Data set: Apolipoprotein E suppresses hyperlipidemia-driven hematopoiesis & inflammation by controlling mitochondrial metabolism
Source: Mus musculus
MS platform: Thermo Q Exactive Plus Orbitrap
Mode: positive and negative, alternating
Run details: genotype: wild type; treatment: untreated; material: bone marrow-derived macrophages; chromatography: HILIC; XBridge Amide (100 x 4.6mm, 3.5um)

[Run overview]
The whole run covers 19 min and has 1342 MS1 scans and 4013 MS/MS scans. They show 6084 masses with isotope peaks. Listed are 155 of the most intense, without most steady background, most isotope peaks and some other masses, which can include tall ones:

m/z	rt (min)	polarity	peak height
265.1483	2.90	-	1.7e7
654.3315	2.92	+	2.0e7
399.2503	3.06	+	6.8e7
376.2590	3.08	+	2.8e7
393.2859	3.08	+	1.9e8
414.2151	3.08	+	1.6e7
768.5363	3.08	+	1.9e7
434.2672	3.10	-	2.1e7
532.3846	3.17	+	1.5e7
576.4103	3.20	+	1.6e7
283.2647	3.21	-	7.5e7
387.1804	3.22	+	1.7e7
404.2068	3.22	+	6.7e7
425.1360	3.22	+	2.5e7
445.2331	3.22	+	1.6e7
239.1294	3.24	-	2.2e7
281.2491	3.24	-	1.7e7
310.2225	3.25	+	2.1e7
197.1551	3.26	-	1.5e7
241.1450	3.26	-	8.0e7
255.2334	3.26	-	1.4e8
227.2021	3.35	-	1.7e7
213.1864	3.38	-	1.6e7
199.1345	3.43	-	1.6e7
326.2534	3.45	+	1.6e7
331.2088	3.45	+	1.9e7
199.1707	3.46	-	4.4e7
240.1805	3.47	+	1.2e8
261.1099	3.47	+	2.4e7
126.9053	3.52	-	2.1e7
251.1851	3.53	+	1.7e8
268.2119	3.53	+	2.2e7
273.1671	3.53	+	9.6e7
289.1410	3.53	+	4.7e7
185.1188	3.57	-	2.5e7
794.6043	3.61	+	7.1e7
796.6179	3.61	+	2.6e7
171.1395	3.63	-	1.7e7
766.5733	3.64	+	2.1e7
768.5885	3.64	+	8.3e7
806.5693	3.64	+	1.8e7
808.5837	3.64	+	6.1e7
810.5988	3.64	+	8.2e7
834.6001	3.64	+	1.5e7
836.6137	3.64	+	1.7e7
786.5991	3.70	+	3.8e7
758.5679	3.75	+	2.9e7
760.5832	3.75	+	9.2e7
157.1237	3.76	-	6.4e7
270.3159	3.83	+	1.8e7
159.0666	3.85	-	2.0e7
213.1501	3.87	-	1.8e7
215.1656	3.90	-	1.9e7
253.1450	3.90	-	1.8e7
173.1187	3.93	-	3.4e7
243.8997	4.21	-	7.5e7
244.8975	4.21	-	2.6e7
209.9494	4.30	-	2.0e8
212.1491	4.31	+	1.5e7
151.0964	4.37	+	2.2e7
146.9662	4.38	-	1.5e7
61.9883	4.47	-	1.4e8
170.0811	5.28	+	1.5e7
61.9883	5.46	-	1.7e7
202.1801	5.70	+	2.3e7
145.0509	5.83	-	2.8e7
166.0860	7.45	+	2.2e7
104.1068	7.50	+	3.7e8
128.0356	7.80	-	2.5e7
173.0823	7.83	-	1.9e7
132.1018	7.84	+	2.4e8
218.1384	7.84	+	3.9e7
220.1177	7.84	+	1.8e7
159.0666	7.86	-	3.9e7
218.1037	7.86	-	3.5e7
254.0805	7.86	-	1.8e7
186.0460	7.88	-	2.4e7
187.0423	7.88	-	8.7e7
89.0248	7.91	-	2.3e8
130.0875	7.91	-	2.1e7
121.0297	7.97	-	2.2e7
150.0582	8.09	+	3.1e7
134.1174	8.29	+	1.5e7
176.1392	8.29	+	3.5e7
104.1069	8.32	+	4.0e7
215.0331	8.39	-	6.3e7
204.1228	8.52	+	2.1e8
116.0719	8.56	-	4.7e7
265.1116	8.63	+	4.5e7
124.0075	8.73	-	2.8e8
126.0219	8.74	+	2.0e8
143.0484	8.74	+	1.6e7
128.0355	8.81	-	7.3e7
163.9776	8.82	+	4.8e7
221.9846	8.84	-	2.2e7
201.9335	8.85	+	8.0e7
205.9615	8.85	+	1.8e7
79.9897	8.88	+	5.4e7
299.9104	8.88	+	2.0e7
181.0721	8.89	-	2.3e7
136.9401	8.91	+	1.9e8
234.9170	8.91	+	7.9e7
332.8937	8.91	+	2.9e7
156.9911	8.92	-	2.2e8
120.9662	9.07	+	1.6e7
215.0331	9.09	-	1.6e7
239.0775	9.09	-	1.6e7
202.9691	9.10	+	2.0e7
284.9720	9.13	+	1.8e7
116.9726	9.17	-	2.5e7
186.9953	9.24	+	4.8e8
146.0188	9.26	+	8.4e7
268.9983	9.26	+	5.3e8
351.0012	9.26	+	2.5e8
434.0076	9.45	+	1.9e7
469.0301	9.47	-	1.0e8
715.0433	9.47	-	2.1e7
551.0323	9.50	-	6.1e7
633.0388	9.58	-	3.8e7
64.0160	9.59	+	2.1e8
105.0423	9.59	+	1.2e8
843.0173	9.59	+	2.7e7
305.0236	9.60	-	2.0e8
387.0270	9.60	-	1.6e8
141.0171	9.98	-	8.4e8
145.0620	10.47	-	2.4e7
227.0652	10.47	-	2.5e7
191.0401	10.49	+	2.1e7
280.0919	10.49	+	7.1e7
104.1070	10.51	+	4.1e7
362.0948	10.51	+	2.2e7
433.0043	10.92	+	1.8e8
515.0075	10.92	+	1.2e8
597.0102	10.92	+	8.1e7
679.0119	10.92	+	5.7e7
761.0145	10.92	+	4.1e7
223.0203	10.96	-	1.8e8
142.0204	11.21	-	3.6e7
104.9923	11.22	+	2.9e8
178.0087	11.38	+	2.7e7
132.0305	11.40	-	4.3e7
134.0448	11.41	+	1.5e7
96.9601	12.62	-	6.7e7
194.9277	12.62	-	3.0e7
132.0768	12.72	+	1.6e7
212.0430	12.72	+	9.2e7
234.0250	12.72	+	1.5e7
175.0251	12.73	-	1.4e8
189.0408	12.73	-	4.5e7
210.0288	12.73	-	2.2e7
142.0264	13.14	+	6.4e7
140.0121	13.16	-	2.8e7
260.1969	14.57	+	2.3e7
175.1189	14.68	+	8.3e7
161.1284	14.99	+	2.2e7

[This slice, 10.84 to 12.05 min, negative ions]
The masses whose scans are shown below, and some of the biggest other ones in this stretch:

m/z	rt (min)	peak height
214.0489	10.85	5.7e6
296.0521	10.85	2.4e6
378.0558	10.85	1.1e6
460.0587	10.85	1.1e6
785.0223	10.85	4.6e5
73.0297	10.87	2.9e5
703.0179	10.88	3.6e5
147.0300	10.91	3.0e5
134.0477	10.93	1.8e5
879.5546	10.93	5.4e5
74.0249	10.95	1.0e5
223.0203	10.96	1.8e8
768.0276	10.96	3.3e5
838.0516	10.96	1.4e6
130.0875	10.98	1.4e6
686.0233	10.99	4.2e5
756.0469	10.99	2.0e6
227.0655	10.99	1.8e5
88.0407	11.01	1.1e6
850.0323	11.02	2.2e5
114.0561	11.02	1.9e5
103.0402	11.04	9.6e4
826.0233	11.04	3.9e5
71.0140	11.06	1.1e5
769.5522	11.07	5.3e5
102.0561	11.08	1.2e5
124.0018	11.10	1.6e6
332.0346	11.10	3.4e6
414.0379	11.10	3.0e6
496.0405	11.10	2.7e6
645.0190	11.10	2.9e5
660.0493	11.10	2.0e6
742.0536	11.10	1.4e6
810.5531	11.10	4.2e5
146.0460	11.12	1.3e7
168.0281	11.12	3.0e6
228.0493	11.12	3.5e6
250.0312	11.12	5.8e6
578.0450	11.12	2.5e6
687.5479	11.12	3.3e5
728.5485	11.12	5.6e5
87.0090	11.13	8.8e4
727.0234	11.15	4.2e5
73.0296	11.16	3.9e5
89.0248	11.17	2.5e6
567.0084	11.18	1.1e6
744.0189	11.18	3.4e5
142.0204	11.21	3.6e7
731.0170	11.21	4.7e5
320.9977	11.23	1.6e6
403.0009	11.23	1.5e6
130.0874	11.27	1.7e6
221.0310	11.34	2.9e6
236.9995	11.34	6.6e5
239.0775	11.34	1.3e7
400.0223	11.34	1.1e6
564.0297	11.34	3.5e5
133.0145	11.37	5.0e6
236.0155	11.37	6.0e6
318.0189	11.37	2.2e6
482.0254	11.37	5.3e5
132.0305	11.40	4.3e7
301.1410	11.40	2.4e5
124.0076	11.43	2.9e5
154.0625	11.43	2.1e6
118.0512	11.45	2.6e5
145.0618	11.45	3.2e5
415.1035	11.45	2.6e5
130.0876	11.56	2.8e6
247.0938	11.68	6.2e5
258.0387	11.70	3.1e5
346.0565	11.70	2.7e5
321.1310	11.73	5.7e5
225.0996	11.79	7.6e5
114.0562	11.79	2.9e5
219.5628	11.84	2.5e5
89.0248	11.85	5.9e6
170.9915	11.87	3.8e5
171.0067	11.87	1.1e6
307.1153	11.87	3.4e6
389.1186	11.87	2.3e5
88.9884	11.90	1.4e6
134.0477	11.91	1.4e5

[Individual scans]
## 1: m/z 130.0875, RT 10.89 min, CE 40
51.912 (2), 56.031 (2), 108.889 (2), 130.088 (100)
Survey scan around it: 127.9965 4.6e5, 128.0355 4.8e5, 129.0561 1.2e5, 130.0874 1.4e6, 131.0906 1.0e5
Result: Composition C6H12NO2-; not identified further.

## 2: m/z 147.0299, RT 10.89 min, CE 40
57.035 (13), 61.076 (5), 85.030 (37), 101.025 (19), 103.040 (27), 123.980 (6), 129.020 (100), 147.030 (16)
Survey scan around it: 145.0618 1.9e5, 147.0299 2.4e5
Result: Composition C5H7O5-; not identified further. Confidence 0.92. Likely class: Hydroxy acids and derivatives.
Assigned peaks: 57.035 C3H5O- (loss of C2H2O4); 85.030 C4H5O2- (loss of CH2O3); 101.025 C4H5O3- (loss of CH2O2); 103.040 C4H7O3- (loss of CO2); 129.020 C5H5O4- (loss of H2O); 147.030 C5H7O5- precursor

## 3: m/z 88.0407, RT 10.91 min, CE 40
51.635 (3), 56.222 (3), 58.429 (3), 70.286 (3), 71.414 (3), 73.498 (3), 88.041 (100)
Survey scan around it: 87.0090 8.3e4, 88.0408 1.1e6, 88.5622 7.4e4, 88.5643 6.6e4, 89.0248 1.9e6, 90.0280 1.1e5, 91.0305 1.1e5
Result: Composition C3H6NO2-; not identified further. A better scan would help confirm this.

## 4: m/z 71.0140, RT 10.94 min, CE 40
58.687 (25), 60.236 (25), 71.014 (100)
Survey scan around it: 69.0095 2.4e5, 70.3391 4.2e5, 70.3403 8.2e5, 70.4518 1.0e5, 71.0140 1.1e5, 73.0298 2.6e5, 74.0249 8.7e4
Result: Ion formula probably C3H3O2-. A better scan would help confirm this.

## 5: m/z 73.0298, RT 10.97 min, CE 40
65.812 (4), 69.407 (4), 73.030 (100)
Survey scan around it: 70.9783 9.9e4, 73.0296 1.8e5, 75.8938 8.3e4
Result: Ion formula probably C3H5O2-. A better scan would help confirm this.

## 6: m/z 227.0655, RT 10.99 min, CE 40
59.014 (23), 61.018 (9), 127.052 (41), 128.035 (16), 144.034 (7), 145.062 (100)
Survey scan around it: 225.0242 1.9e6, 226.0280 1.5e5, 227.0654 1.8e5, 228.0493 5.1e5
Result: Fragments with one fitting formula: 145.062 C5H9N2O3-, 128.035 C5H6NO3-, 127.052 C5H7N2O2-, 59.014 C2H3O2-.

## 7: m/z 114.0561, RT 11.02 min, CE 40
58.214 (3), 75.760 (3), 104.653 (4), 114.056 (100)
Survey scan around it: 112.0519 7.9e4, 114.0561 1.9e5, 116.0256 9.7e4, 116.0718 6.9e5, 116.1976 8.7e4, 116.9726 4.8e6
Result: Composition C5H8NO2-; not identified further. A better scan would help confirm this.

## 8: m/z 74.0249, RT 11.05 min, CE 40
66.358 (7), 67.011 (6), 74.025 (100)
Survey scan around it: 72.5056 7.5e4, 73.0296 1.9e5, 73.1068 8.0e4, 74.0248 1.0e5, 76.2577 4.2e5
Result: Composition C2H4NO2-; not identified further. May be an in-source fragment.

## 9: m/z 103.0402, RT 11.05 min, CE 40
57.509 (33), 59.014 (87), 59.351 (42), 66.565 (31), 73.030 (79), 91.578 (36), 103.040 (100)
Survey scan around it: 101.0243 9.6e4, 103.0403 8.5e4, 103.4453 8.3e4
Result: Composition C4H7O3-; not identified further. Confidence 1.00.
Assigned peaks: 59.014 C2H3O2- (loss of C2H4O); 73.030 C3H5O2- (loss of CH2O); 103.040 C4H7O3- precursor

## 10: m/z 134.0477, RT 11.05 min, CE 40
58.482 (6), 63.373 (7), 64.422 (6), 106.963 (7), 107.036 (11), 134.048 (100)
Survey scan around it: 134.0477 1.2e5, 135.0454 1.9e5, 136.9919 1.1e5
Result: Composition C5H4N5-; not identified further. A better scan would help confirm this.

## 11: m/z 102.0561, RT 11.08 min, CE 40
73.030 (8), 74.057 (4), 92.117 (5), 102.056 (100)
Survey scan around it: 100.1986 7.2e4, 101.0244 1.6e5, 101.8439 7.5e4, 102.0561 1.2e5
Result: Ion C4H8NO2-, likely [M-H]- of C4H9NO2; structure open.

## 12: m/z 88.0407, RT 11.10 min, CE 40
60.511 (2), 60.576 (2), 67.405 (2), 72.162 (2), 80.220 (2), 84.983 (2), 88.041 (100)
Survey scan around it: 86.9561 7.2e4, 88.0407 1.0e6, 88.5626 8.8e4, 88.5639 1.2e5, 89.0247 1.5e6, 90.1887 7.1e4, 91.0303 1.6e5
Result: Composition C3H6NO2-; not identified further. A better scan would help confirm this.

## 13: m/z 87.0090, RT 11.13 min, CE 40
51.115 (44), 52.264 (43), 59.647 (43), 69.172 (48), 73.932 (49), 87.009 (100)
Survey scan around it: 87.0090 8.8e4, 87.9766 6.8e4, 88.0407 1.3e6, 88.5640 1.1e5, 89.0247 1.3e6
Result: Ion formula probably C3H3O3-. Another ion of the same compound would help confirm this. Much of the strong signal is not assigned to this ion.

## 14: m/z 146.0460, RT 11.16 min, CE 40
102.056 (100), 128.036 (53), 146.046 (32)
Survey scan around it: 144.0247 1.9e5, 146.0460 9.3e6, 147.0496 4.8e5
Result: glutamic acid, NC(CCC(=O)O)C(=O)O; C5H9NO4, [M-H]-. No standard was run. Confidence 0.96. Likely class: Carboxylic acids and derivatives.
Assigned peaks: 102.056 C4H8NO2- (loss of CO2); 128.036 C5H6NO3- (loss of H2O); 146.046 C5H8NO4- precursor
Ranked candidates for C5H9NO4 [M-H]-: glutamic acid, NC(CCC(=O)O)C(=O)O 96%; something else 4%

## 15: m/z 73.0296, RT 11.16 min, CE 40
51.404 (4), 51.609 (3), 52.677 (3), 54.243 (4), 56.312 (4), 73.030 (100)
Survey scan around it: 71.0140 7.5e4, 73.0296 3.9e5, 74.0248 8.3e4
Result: Composition C3H5O2-; not identified further. A better scan would help confirm this.

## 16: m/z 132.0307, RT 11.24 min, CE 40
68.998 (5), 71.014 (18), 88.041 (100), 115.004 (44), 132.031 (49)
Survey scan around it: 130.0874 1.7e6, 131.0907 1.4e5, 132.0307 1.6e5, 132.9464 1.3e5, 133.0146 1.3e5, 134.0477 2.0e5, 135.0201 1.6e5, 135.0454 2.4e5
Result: [M-H]- of C4H7NO4; a weak lead is Aspartic acid, NC(CC(=O)O)C(=O)O or something close to it. A better scan would help confirm this. Confidence 0.51.
Assigned peaks: 68.998 C3HO2- (loss of CH5NO2); 71.014 C3H3O2- (loss of CH3NO2); 88.041 C3H6NO2- (loss of CO2); 115.004 C4H3O4- (loss of NH3); 132.031 C4H6NO4- precursor
Ranked candidates for C4H7NO4 [M-H]-: Aspartic acid, NC(CC(=O)O)C(=O)O 43%; something else 57%

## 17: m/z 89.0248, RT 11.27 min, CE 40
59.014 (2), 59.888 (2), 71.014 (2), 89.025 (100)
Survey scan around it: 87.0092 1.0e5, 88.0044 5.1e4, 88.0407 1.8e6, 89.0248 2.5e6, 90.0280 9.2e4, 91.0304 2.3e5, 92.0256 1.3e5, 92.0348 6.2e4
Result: Ion C3H5O3-, likely [M-H]- of C3H6O3; structure open. Confidence 0.91.
Assigned peaks: 59.014 C2H3O2- (loss of CH2O); 71.014 C3H3O2- (loss of H2O); 89.025 C3H5O3- precursor
Ranked candidates for C3H6O3 [M-H]-: 3-(hydroxymethyl)oxiran-2-ol, OCC1OC1O 26%; 2-(hydroxymethyl)oxiran-2-ol, OCC1(O)CO1 12%; Glyceraldehyde, O=CC(O)CO 11%; something else 51%

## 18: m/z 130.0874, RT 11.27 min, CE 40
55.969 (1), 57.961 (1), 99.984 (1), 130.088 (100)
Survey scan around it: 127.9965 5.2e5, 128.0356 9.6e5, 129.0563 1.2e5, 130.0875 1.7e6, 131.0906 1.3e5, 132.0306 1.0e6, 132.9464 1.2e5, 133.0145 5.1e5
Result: Composition C6H12NO2-; not identified further.

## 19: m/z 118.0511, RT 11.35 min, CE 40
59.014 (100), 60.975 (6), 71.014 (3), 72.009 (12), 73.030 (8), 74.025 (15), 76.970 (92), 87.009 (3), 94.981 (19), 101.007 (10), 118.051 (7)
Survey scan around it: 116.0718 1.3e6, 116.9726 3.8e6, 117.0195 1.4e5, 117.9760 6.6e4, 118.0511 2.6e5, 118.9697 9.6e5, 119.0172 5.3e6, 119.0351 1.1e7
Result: Ion C4H8NO3-, likely [M-H]- of C4H9NO3; structure open. Confidence 0.99.
Assigned peaks: 59.014 C2H3O2- (loss of C2H5NO); 72.009 C2H2NO2- (loss of C2H6O); 73.030 C3H5O2- (loss of CH3NO); 74.025 C2H4NO2- (loss of C2H4O); 118.051 C4H8NO3- precursor
Ranked candidates for C4H9NO3 [M-H]-: .gamma.-Amino-.beta.-hydroxybutyric acid, NCC(O)CC(=O)O 38%; threonine, CC(O)C(N)C(=O)O 11%; N-ethoxy-N-hydroxyacetamide, CCON(O)C(C)=O 5%; N-hydroxy-N-(2-hydroxyethyl)acetamide, CC(=O)N(O)CCO 3%; something else 43%

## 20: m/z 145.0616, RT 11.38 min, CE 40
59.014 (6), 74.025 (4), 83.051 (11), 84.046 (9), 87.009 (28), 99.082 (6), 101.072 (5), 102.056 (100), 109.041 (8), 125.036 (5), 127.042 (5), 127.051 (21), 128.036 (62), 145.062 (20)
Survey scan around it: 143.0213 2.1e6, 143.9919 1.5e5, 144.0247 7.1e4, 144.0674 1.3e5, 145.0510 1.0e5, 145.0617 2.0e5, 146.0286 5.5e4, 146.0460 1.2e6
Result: Composition C5H9N2O3-; not identified further. Confidence 1.00.
Assigned peaks: 59.014 C2H3O2- (loss of C3H6N2O); 84.046 C4H6NO- (loss of CH3NO2); 87.009 C3H3O3- (loss of C2H6N2); 101.072 C4H9N2O- (loss of CO2); 102.056 C4H8NO2- (loss of HNCO); 109.041 C5H5N2O- (loss of 2 H2O); 127.051 C5H7N2O2- (loss of H2O); 128.036 C5H6NO3- (loss of NH3); 145.062 C5H9N2O3- precursor

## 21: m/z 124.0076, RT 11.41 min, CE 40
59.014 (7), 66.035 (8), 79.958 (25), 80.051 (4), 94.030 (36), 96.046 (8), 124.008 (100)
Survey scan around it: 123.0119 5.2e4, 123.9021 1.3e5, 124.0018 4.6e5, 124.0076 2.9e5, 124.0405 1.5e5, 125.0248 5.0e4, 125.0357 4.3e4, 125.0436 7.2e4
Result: Composition C2H6NO3S-; not identified further. The spectrum may be mixed.

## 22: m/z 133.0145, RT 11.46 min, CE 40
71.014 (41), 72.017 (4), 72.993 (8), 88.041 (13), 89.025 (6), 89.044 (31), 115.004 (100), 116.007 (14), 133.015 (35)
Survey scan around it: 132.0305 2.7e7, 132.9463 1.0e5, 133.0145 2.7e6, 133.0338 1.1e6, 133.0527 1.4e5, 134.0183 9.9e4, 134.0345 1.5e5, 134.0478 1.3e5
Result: Composition C4H5O5-; not identified further. Confidence 1.00.
Assigned peaks: 71.014 C3H3O2- (loss of CH2O3); 72.993 C2HO3- (loss of C2H4O2); 89.025 C3H5O3- (loss of CO2); 115.004 C4H3O4- (loss of H2O); 133.015 C4H5O5- precursor

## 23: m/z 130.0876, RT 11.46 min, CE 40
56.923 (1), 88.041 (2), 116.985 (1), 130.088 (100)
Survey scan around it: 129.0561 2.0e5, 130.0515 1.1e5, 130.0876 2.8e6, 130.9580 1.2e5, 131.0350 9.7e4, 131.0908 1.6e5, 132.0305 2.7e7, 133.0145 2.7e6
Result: Composition C6H12NO2-; not identified further.

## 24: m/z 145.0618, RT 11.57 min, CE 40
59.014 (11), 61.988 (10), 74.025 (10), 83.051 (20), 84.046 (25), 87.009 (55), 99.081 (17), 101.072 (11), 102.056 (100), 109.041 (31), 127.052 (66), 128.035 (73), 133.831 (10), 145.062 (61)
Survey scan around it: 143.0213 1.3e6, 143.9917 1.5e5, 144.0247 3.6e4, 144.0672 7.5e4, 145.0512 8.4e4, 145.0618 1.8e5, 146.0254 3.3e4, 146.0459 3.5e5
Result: Precursor loses NH3 to 128.035, H2O to 127.052, 2 H2O to 109.041, HNCO to 102.056. Fragments with one fitting formula: 128.035 C5H6NO3-, 127.052 C5H7N2O2-, 102.056 C4H8NO2-, 101.072 C4H9N2O-, 87.009 C3H3O3-, 84.046 C4H6NO-, 74.025 C2H4NO2-, 59.014 C2H3O2-.

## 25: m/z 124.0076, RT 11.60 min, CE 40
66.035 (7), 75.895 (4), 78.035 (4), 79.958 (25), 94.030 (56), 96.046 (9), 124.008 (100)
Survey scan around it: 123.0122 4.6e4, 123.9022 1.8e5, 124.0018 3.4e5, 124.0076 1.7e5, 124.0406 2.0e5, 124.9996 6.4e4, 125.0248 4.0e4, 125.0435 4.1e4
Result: Composition C2H6NO3S-; not identified further. The spectrum may be mixed.

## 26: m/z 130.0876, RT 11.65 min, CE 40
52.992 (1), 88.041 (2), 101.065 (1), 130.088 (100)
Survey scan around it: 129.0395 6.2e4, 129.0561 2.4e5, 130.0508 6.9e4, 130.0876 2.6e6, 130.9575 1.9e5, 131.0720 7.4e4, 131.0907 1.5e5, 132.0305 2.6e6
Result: Composition C6H12NO2-; not identified further.

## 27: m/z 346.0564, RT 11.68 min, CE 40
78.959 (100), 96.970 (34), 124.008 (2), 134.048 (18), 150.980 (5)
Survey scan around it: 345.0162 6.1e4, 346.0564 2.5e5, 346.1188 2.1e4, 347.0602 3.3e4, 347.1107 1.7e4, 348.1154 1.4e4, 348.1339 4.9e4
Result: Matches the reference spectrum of adenosine 5'-monophosphate. Formula C10H14N5O7P, ion [M-H]-, structure c1(N)ncnc2c1ncn2C1OC(COP(=O)(O)O)C(O)C1O. Ambiguous: 2'-Deoxyguanosine 5'-monophosphate (Nc1nc(=O)c2ncn(C3CC(O)C(COP(=O)(O)O)O3)c2[nH]1) fits too.
Assigned peaks: 78.959 O3P-; 96.970 H2O4P-; 134.048 C5H4N5-; 150.980 C3H4O5P-

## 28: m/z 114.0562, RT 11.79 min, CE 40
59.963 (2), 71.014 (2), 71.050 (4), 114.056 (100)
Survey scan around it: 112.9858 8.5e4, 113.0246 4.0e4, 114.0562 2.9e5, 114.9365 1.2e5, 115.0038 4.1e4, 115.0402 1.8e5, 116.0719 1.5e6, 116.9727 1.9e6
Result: Ion C5H8NO2-, likely [M-H]- of C5H9NO2; structure open. Confidence 0.72.
Assigned peaks: 71.014 C3H3O2- (loss of C2H5N); 71.050 C4H7O- (loss of HNCO); 114.056 C5H8NO2- precursor

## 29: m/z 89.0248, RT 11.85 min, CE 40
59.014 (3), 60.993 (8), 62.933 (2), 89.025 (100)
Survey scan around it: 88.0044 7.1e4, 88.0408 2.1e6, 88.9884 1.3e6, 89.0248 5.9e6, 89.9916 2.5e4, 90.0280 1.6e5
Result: Ion C3H5O3-, likely [M-H]- of C3H6O3; structure open. Confidence 0.78.
Assigned peaks: 59.014 C2H3O2- (loss of CH2O); 60.993 CHO3- (loss of C2H4); 89.025 C3H5O3- precursor

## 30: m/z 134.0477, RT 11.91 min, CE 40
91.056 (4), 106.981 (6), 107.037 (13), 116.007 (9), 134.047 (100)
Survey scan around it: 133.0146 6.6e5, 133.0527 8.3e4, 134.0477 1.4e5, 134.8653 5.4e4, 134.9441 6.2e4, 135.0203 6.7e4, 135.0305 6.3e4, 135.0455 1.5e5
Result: Composition C5H4N5-; not identified further.

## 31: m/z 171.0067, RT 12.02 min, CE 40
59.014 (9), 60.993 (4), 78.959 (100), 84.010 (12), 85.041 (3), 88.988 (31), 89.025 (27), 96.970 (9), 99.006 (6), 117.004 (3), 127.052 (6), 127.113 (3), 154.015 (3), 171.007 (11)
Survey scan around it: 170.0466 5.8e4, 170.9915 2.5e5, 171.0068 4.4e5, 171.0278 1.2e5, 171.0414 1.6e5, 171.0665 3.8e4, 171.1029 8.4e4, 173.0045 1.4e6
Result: Ion formula probably C3H8O6P-. Confidence 0.83. The spectrum may be mixed.
Assigned peaks: 59.014 C2H3O2-; 60.993 CHO3-; 78.959 O3P- (loss of C3H8O3); 89.025 C3H5O3- (loss of H3O3P); 96.970 H2O4P- (loss of C3H6O2); 171.007 C3H8O6P- precursor

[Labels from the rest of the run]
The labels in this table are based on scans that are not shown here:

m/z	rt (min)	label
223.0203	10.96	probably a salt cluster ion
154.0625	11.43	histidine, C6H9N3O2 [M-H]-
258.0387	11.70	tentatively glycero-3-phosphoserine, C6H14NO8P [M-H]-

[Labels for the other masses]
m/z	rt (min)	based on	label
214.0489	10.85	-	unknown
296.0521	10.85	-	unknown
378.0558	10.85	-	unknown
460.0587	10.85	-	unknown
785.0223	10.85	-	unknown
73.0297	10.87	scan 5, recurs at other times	tentatively C3H5O2- (perhaps background, or a peak's tail)
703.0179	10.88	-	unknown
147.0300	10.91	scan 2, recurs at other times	C5H7O5- (perhaps background, or a peak's tail)
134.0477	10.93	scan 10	probably C5H4N5-
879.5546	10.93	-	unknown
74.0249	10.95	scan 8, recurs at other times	probably C2H4NO2- (perhaps background, or a peak's tail)
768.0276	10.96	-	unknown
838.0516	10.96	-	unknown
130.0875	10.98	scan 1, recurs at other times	probably C6H12NO2- (perhaps background, or a peak's tail)
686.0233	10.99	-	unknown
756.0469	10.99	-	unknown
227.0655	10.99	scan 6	unknown
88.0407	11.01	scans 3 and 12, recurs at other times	probably C3H6NO2- (perhaps background, or a peak's tail)
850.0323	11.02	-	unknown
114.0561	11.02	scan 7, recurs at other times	probably C5H8NO2- (perhaps background, or a peak's tail)
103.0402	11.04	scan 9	C4H7O3-
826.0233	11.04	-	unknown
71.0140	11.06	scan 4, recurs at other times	tentatively C3H3O2- (perhaps background, or a peak's tail)
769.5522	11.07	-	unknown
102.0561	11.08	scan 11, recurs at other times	probably C4H9NO2 [M-H]- (perhaps background, or a peak's tail)
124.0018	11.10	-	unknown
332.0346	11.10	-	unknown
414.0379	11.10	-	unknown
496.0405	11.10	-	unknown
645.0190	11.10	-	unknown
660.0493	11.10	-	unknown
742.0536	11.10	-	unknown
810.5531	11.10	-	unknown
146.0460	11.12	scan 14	glutamic acid, C5H9NO4 [M-H]-
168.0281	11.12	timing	probably [M+Na-2H]- of the molecule that gives 146.0460 (glutamic acid)
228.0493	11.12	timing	probably [M-H+CH3COONa]- of the molecule that gives 146.0460 (glutamic acid)
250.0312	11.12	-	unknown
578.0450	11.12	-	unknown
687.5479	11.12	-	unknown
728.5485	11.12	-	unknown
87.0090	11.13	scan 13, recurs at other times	tentatively C3H3O3- (the spectrum may be mixed) (perhaps background, or a peak's tail)
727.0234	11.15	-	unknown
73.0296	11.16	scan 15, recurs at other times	probably C3H5O2- (perhaps background, or a peak's tail)
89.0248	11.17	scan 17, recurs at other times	probably C3H6O3 [M-H]- (perhaps background, or a peak's tail)
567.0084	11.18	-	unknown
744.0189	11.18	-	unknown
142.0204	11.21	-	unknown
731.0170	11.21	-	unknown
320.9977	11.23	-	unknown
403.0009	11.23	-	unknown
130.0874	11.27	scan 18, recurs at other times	probably C6H12NO2- (perhaps background, or a peak's tail)
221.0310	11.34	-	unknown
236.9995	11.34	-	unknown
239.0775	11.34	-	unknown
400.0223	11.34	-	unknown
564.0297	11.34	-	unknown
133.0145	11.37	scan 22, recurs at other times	C4H5O5- (perhaps background, or a peak's tail)
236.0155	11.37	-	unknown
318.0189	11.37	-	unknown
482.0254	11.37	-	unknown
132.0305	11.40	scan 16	tentatively Aspartic acid or an isomer, C4H7NO4 [M-H]-
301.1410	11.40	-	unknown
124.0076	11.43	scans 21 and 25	probably C2H6NO3S- (the spectrum may be mixed)
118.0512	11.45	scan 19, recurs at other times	probably C4H9NO3 [M-H]- (perhaps background, or a peak's tail)
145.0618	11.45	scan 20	C5H9N2O3-
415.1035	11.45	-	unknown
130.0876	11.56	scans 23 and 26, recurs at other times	probably C6H12NO2- (perhaps background, or a peak's tail)
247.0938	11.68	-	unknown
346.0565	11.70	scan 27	putatively adenosine 5'-monophosphate or an isomer, C10H14N5O7P [M-H]-
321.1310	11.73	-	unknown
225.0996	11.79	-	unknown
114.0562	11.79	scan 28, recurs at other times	probably C5H9NO2 [M-H]- (perhaps background, or a peak's tail)
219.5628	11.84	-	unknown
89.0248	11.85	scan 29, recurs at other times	probably C3H6O3 [M-H]- (perhaps background, or a peak's tail)
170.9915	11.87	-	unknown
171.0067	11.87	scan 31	tentatively C3H8O6P- (the spectrum may be mixed)
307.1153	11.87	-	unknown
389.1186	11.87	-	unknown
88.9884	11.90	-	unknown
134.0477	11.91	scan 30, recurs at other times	probably C5H4N5- (perhaps background, or a peak's tail)

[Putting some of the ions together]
- At 11.12 min, 3 masses probably come from one molecule, glutamic acid (C5H9NO4): 146.0460 [M-H]-, 168.0281 [M+Na-2H]- and 228.0493 [M-H+CH3COONa]-.